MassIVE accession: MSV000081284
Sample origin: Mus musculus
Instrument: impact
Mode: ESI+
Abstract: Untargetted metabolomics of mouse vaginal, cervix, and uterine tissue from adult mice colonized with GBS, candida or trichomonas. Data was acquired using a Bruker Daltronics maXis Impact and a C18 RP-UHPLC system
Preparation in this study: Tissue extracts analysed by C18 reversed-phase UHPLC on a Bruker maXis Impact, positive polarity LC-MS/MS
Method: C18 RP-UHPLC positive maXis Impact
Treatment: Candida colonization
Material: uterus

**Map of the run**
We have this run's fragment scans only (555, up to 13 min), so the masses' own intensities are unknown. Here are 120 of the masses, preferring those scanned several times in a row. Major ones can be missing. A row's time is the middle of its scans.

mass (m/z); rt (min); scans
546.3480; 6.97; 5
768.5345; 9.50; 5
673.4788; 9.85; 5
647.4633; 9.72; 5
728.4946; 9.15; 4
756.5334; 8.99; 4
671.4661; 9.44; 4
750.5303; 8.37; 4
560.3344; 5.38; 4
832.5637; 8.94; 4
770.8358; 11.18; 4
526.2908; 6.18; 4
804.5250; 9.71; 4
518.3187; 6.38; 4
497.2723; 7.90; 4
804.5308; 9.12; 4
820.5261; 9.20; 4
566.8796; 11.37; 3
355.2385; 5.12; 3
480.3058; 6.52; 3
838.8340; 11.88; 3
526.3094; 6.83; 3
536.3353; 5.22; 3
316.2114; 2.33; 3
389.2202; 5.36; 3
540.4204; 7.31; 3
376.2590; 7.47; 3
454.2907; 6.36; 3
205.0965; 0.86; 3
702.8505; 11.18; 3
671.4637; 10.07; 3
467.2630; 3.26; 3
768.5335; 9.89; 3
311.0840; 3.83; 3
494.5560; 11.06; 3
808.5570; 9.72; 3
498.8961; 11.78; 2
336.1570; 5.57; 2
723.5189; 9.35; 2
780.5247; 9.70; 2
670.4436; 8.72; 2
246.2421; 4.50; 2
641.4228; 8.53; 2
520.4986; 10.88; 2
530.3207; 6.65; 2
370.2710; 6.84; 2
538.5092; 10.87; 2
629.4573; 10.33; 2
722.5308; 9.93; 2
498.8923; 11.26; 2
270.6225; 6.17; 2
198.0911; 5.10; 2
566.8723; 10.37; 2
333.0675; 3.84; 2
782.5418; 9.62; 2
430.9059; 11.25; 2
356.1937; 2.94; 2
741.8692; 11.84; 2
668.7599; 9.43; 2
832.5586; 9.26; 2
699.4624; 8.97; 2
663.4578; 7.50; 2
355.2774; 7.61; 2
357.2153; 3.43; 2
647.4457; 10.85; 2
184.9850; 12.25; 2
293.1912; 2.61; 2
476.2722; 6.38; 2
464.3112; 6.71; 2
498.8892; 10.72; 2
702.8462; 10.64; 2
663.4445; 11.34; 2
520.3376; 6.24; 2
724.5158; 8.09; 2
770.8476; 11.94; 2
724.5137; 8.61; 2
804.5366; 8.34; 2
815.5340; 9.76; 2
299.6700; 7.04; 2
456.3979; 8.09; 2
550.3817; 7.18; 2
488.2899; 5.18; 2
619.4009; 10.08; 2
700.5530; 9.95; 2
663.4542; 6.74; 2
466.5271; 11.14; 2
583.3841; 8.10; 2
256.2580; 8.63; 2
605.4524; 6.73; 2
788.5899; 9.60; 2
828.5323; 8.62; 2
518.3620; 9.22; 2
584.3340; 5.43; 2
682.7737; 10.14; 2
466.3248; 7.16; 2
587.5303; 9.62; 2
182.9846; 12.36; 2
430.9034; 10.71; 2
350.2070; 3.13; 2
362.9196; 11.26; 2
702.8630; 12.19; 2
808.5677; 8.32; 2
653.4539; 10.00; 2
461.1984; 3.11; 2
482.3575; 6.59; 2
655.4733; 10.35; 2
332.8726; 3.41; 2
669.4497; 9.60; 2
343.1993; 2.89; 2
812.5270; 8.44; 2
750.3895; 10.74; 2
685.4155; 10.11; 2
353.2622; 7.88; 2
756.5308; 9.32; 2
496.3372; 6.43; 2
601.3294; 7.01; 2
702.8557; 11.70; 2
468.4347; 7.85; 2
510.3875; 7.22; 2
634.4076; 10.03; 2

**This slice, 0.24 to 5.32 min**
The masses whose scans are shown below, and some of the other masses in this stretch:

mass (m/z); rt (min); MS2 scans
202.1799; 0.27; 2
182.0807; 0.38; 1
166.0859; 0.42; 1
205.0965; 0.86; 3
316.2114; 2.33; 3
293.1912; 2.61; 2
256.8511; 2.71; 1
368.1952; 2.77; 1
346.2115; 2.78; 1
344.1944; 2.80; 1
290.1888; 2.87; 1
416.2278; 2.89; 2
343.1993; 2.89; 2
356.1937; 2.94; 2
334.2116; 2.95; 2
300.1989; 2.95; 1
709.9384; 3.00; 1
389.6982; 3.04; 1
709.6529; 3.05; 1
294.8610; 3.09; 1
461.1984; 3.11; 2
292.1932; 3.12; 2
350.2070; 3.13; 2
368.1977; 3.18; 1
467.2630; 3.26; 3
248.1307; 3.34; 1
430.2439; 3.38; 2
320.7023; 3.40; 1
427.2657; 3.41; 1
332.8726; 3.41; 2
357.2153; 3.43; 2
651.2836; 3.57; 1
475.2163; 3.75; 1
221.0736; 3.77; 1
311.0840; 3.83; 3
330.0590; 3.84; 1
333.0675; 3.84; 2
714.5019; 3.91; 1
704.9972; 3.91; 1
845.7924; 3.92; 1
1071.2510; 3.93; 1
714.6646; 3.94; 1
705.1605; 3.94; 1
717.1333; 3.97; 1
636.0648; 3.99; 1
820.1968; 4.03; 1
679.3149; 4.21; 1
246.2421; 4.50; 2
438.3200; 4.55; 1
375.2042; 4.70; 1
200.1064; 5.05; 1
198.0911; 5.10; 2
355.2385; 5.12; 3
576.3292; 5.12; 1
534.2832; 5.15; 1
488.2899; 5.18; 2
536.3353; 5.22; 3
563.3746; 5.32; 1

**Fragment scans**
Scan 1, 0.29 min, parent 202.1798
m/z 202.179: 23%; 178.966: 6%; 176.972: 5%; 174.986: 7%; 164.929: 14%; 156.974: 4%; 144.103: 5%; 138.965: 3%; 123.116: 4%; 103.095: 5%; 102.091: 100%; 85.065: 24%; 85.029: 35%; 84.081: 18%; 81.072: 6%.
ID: Likely 4-Hydroxy-1-(2-hydroxyethyl)-2,2,6,6-tetramethylpiperidine, CC1(C)CC(O)CC(C)(C)N1CCO (C11H23NO2, [M+H]+). Class: Piperidines.
Assigned peaks: m/z 202.179 C11H24NO2+ precursor | m/z 123.116 C9H15+ | m/z 102.091 C5H12NO+ | m/z 85.065 C5H9O+ | m/z 85.029 C4H5O2+ | m/z 84.081 C5H10N+ tetrahydropyridinium (piperidine type)
Candidates for C11H23NO2 [M+H]+, with the chance of each: 4-Hydroxy-1-(2-hydroxyethyl)-2,2,6,6-tetramethylpiperidine, CC1(C)CC(O)CC(C)(C)N1CCO: 0.77 | 1-hydroxy-2,2,6-trimethyl-6-propylpiperidin-4-ol, CCCC1(C)CC(O)CC(C)(C)N1O: 0.03 | not listed: 0.20

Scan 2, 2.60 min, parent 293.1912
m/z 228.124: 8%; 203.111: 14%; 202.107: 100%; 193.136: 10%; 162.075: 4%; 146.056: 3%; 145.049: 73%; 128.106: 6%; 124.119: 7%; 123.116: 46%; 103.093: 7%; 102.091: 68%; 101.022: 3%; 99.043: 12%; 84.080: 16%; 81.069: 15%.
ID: Small ions: 123.116 C9H15+, 84.080 C5H10N+.

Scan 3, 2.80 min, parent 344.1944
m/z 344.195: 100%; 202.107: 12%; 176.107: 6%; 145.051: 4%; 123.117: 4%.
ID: Ion formula probably C17H27N3NaO3+. This ion alone may not settle the call.
Assigned peaks: m/z 344.195 C17H27N3NaO3+ precursor | m/z 176.107 C11H14NO+ | m/z 123.117 C9H15+

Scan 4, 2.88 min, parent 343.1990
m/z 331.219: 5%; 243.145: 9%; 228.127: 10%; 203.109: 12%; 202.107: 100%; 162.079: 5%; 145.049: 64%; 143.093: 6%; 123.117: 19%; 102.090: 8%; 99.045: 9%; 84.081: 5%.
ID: Small ions: 123.117 C9H15+, 84.081 C5H10N+.

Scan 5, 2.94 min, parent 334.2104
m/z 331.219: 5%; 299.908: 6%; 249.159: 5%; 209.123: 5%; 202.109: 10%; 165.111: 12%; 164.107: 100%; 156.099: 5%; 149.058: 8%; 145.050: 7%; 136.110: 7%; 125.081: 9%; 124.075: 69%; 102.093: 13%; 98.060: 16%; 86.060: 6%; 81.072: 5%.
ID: C18H28N3O3+; most likely C18H27N3O3 as [M+H]+. No structure assigned.
Assigned peaks: m/z 249.159 C14H21N2O2+ | m/z 164.107 C10H14NO+ | m/z 149.058 C9H9O2+ | m/z 136.110 C9H14N+ | m/z 124.075 C7H10NO+ | m/z 98.060 C5H8NO+ | m/z 86.060 C4H8NO+
Candidates for C18H27N3O3 [M+H]+, with the chance of each: O=C1CCCN1C=CCC(CCN1CCCC1=O)N1CCCC1=O (in silico): 0.07 | O=C1CCCN1C1CC(N2CCCC2=O)CC(N2CCCC2=O)C1 (in silico): 0.03 | not listed: 0.90

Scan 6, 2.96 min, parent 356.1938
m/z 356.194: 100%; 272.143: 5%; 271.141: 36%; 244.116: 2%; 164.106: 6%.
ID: Comes out with scan 5, and together they fit one molecule, C18H27N3O3, as [M+H]+ there and [M+Na]+ here. The ion is then C18H27N3NaO3+.
Assigned peaks: m/z 356.194 C18H27N3NaO3+ precursor | m/z 164.106 C10H14NO+

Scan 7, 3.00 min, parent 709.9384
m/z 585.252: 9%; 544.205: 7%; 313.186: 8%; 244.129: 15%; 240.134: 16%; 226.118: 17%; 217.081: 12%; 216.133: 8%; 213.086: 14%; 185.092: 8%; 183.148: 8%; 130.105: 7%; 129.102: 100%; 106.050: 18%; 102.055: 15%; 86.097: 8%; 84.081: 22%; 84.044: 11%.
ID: Small ions: 102.055 C4H8NO2+, 86.097 C5H12N+, 84.081 C5H10N+, 84.044 C4H6NO+.

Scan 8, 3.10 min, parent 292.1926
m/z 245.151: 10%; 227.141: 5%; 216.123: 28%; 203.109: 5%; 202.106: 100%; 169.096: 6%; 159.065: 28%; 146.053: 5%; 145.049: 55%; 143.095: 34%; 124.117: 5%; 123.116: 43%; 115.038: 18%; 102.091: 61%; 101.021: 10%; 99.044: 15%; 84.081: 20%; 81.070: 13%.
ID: Small ions: 123.116 C9H15+, 84.081 C5H10N+, 81.070 C6H9+.

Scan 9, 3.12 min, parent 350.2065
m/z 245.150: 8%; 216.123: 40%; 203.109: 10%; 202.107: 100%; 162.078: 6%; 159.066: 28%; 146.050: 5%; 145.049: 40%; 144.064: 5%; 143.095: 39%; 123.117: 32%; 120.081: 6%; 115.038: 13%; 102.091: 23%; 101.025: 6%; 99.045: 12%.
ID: Ion formula probably C18H28N3O4+. This scan alone may not settle the call.
Assigned peaks: m/z 216.123 C10H18NO4+ | m/z 202.107 C9H16NO4+ | m/z 159.066 C7H11O4+ | m/z 145.049 C6H9O4+ | m/z 144.064 C6H10NO3+ | m/z 123.117 C9H15+ | m/z 120.081 C8H10N+ | m/z 115.038 C5H7O3+ | m/z 102.091 C5H12NO+
Candidates for C18H27N3O4 [M+H]+, with the chance of each: Leu-Ala-Phe, CC(C)CC(N)C(=O)NC(C)C(=O)NC(Cc1ccccc1)C(=O)O: 0.05 | Phe-Ala-Ile, CCC(C)C(NC(=O)C(C)NC(=O)C(N)Cc1ccccc1)C(=O)O: 0.05 | Phe-Ile-Ala, CCC(C)C(NC(=O)C(N)Cc1ccccc1)C(=O)NC(C)C(=O)O: 0.04 | Ala-Phe-Leu, CC(C)CC(NC(=O)C(Cc1ccccc1)NC(=O)C(C)N)C(=O)O: 0.03 | Phe-Leu-Ala, CC(C)CC(NC(=O)C(N)Cc1ccccc1)C(=O)NC(C)C(=O)O: 0.03 | not listed: 0.80

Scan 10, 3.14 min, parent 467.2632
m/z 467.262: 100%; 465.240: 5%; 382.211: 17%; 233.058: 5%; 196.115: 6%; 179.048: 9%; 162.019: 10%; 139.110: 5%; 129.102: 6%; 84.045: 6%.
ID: Ion formula probably C24H36N4NaO4+. This scan alone may not settle the call.
Assigned peaks: m/z 467.262 C24H36N4NaO4+ precursor | m/z 179.048 C13H7O+ | m/z 129.102 C6H13N2O+ | m/z 84.045 C4H6NO+
Candidates for C24H36N4O4 [M+Na]+, with the chance of each: CC(C)NC(=O)N1CCC(CC(=O)O)C(CCN2CC3CC(C2)c2cccc(=O)n2C3)C1: 0.08 | CCCNC(=O)N(C)CC1Oc2ncc(C3=CCCC3)cc2C(=O)N(C(C)CO)CC1C: 0.03 | not listed: 0.89

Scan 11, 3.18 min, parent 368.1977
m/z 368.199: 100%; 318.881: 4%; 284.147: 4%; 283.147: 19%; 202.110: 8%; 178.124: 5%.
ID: Candidate ion formulas, none certain: C18H30N3O3S+ 0.08.

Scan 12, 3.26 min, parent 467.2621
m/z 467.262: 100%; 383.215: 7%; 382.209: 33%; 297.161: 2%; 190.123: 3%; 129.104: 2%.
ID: Ion formula probably C24H36N4NaO4+.
Assigned peaks: m/z 467.262 C24H36N4NaO4+ precursor | m/z 190.123 C12H16NO+
Candidates for C24H36N4O4 [M+Na]+, with the chance of each: CCCNC(=O)N(C)CC1Oc2ncc(C3=CCCC3)cc2C(=O)N(C(C)CO)CC1C: 0.07 | CC(C)NC(=O)N1CCC(CC(=O)O)C(CCN2CC3CC(C2)c2cccc(=O)n2C3)C1: 0.04 | not listed: 0.89

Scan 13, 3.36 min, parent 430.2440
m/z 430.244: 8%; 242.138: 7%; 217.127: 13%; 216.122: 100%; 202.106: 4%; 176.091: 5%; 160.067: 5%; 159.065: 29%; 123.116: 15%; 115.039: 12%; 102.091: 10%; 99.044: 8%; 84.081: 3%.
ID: Likely COC(=O)CCC(=O)OCCN1C(C)(C)CC(OC(=O)CCC(=O)OC)CC1(C)C (C21H35NO8, [M+H]+).
Assigned peaks: m/z 430.244 C21H36NO8+ precursor | m/z 242.138 C12H20NO4+ | m/z 216.122 C10H18NO4+ | m/z 176.091 C7H14NO4+ | m/z 159.065 C7H11O4+ (piece *CCOC(=O)CCC(=O)OC) | m/z 123.116 C9H15+ | m/z 115.039 C5H7O3+ (piece *C(=O)CCC(=O)OC) | m/z 102.091 C5H12NO+ | m/z 99.044 C5H7O2+
Candidates for C21H35NO8 [M+H]+, with the chance of each: COC(=O)CCC(=O)OCCN1C(C)(C)CC(OC(=O)CCC(=O)OC)CC1(C)C: 0.78 | not listed: 0.22

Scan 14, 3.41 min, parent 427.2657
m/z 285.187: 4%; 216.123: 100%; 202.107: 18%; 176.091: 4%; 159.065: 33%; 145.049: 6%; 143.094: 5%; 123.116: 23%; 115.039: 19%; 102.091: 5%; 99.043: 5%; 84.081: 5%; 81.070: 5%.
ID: Small ions: 84.081 C5H10N+, 81.070 C6H9+.

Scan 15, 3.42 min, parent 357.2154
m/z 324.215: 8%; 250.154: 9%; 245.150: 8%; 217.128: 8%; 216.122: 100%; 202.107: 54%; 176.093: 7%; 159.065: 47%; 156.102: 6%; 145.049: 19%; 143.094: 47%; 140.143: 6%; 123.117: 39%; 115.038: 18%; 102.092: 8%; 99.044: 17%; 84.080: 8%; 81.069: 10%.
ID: Probably not a sample metabolite as such: magnesium adduct ion, MgC17H34N2O2Cl+.

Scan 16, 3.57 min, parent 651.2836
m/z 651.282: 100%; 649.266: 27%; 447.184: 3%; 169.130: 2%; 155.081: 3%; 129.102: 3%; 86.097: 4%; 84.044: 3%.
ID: Small ions: 86.097 C5H12N+, 84.044 C4H6NO+.

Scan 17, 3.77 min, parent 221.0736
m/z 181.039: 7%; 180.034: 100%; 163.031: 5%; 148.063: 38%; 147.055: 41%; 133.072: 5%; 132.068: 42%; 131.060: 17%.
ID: Candidate ion formulas, none certain: C11H13N2OS+ 0.81; C13H14ClO+ 0.14. If right, neutral C11H12N2OS, [M+H]+. Assuming C11H13N2OS+: assigned product ions: 163.031 C8H7N2S+, 147.055 C8H7N2O+, 131.060 C8H7N2+.

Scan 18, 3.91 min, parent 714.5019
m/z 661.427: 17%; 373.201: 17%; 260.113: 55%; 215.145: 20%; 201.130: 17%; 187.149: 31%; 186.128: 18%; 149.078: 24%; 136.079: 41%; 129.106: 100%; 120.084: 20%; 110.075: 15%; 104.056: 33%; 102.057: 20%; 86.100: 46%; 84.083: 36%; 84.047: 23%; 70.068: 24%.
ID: Ion formula probably C39H73NO8P+. This spectrum alone may not be enough to confirm it. Some main peaks are unassigned, so the spectrum may be mixed.

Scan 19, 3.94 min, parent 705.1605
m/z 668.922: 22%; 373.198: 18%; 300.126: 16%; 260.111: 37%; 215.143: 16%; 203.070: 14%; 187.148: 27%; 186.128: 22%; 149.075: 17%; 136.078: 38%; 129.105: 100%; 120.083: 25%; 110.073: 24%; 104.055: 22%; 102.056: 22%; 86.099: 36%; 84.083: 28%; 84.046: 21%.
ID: Not annotated.

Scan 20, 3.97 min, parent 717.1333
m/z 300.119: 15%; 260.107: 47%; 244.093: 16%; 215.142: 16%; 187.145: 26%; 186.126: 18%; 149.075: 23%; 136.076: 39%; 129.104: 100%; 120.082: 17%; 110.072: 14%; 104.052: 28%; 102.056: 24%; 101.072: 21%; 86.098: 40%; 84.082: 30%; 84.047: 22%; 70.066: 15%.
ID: Small ions: 102.056 C4H8NO2+, 84.082 C5H10N+, 70.066 C4H8N+.

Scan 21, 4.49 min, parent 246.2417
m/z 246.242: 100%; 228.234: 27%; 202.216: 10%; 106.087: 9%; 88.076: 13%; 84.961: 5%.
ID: Ion formula C14H32NO2+; adduct and structure open. This scan alone may not settle the call.

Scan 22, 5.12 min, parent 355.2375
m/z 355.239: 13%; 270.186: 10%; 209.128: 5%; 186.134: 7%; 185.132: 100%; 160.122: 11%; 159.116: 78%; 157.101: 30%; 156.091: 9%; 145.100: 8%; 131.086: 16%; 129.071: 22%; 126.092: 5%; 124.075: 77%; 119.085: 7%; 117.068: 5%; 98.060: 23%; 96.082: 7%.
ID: Ion formula probably C22H31N2O2+.
Assigned peaks: m/z 355.239 C22H31N2O2+ precursor | m/z 270.186 C18H24NO+ | m/z 209.128 C11H17N2O2+ | m/z 185.132 C14H17+ | m/z 159.116 C12H15+ | m/z 157.101 C12H13+ | m/z 145.100 C11H13+ | m/z 131.086 C10H11+ | m/z 129.071 C10H9+ | m/z 126.092 C7H12NO+ | m/z 124.075 C7H10NO+ | m/z 119.085 C9H11+ | m/z 117.068 C9H9+ | m/z 98.060 C5H8NO+

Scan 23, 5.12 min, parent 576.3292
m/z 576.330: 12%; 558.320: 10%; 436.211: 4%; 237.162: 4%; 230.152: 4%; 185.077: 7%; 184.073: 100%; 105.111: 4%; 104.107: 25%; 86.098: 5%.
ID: C28H51NO9P+; most likely C28H50NO9P as [M+H]+. No structure assigned.
Assigned peaks: m/z 576.330 C28H51NO9P+ precursor | m/z 558.320 C28H49NO8P+ | m/z 436.211 C19H35NO8P+ | m/z 104.107 C5H14NO+

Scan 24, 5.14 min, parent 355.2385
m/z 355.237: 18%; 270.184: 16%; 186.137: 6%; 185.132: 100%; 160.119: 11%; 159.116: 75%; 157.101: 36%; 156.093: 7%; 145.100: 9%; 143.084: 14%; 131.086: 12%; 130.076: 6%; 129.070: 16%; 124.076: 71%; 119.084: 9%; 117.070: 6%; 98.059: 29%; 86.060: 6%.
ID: Ion formula probably C22H31N2O2+.
Assigned peaks: m/z 355.237 C22H31N2O2+ precursor | m/z 270.184 C18H24NO+ | m/z 185.132 C14H17+ | m/z 159.116 C12H15+ | m/z 157.101 C12H13+ | m/z 145.100 C11H13+ | m/z 143.084 C11H11+ | m/z 131.086 C10H11+ | m/z 129.070 C10H9+ | m/z 124.076 C7H10NO+ | m/z 119.084 C9H11+ | m/z 117.070 C9H9+ | m/z 98.059 C5H8NO+ | m/z 86.060 C4H8NO+

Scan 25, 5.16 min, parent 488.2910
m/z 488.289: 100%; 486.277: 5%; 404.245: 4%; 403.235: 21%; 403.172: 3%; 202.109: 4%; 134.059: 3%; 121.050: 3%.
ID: Ion formula probably C28H39N3NaO3+. This scan alone may not settle the call.
Assigned peaks: m/z 488.289 C28H39N3NaO3+ precursor | m/z 134.059 C8H8NO+

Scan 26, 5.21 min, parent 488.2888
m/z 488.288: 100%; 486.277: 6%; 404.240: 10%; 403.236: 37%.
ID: Ion formula probably C28H39N3NaO3+. This scan alone may not settle the call.

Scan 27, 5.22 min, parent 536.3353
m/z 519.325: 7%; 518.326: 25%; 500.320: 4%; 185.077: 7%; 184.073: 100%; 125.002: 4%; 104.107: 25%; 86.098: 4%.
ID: C26H51NO8P+; most likely C26H50NO8P as [M+H]+. No structure assigned. Class: Glycerophospholipids.
Assigned peaks: m/z 518.326 C26H49NO7P+ | m/z 104.107 C5H14NO+

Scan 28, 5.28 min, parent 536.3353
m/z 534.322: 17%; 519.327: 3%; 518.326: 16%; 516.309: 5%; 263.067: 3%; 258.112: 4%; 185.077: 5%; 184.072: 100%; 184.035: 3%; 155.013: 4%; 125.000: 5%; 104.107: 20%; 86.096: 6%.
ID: A weak lead: LPC 18:2;O, C26H50NO8P, [M+H]+.
Assigned peaks: m/z 518.326 C26H49NO7P+ | m/z 258.112 C15H16NO3+ | m/z 125.000 C2H6O4P+ | m/z 104.107 C5H14NO+ | m/z 86.096 C5H12N+

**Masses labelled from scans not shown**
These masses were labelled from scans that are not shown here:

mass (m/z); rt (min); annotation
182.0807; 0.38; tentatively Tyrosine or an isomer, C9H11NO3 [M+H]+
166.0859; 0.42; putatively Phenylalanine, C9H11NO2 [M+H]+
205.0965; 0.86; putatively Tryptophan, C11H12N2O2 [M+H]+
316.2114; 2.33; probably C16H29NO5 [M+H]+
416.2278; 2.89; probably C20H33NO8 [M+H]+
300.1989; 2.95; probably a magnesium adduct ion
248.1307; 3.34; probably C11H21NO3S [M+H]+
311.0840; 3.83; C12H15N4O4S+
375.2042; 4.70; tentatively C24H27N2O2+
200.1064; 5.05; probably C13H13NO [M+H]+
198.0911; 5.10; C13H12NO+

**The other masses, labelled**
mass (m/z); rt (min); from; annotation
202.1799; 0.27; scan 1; likely 4-Hydroxy-1-(2-hydroxyethyl)-2,2,6,6-tetramethylpiperidine, C11H23NO2 [M+H]+, usually a lab contaminant
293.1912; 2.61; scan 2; no label
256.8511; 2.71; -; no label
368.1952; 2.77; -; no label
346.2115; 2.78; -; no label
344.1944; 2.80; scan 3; tentatively C17H27N3NaO3+
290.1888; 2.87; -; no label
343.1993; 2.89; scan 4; no label
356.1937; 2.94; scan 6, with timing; probably [M+Na]+ of the molecule that gives 334.2116 (C18H27N3O3)
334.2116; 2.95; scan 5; probably C18H27N3O3 [M+H]+
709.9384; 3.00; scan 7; no label
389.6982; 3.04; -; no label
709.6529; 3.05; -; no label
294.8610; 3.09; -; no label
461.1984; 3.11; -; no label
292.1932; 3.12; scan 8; no label
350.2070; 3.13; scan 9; tentatively C18H28N3O4+
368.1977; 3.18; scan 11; no label
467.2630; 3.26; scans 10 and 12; tentatively C24H36N4NaO4+
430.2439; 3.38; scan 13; likely COC(=O)CCC(=O)OCCN1C(C)(C)CC(OC(=O)CCC(=O)OC)CC1(C)C, C21H35NO8 [M+H]+, usually a lab contaminant
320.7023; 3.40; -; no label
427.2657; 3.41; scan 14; no label
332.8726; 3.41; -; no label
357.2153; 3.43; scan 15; probably a magnesium adduct ion
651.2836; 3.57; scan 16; no label
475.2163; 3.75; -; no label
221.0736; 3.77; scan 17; no label
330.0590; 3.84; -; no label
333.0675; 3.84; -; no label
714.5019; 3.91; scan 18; tentatively C39H73NO8P+ (the spectrum may be mixed)
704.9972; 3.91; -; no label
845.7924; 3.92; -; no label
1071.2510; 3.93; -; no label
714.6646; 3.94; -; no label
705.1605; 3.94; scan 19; no label
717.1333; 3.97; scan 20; no label
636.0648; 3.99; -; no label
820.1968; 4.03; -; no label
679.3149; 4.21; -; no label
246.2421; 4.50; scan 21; probably C14H32NO2+
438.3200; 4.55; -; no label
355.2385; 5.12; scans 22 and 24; tentatively C22H31N2O2+
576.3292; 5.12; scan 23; probably C28H50NO9P [M+H]+
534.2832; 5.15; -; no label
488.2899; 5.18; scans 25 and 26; tentatively C28H39N3NaO3+
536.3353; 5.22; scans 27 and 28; tentatively LPC 18:2;O, C26H50NO8P [M+H]+
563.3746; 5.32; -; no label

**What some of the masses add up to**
- At 2.95 min, 2 masses probably come from one molecule, C18H27N3O3: 334.2116 [M+H]+ and 356.1937 [M+Na]+.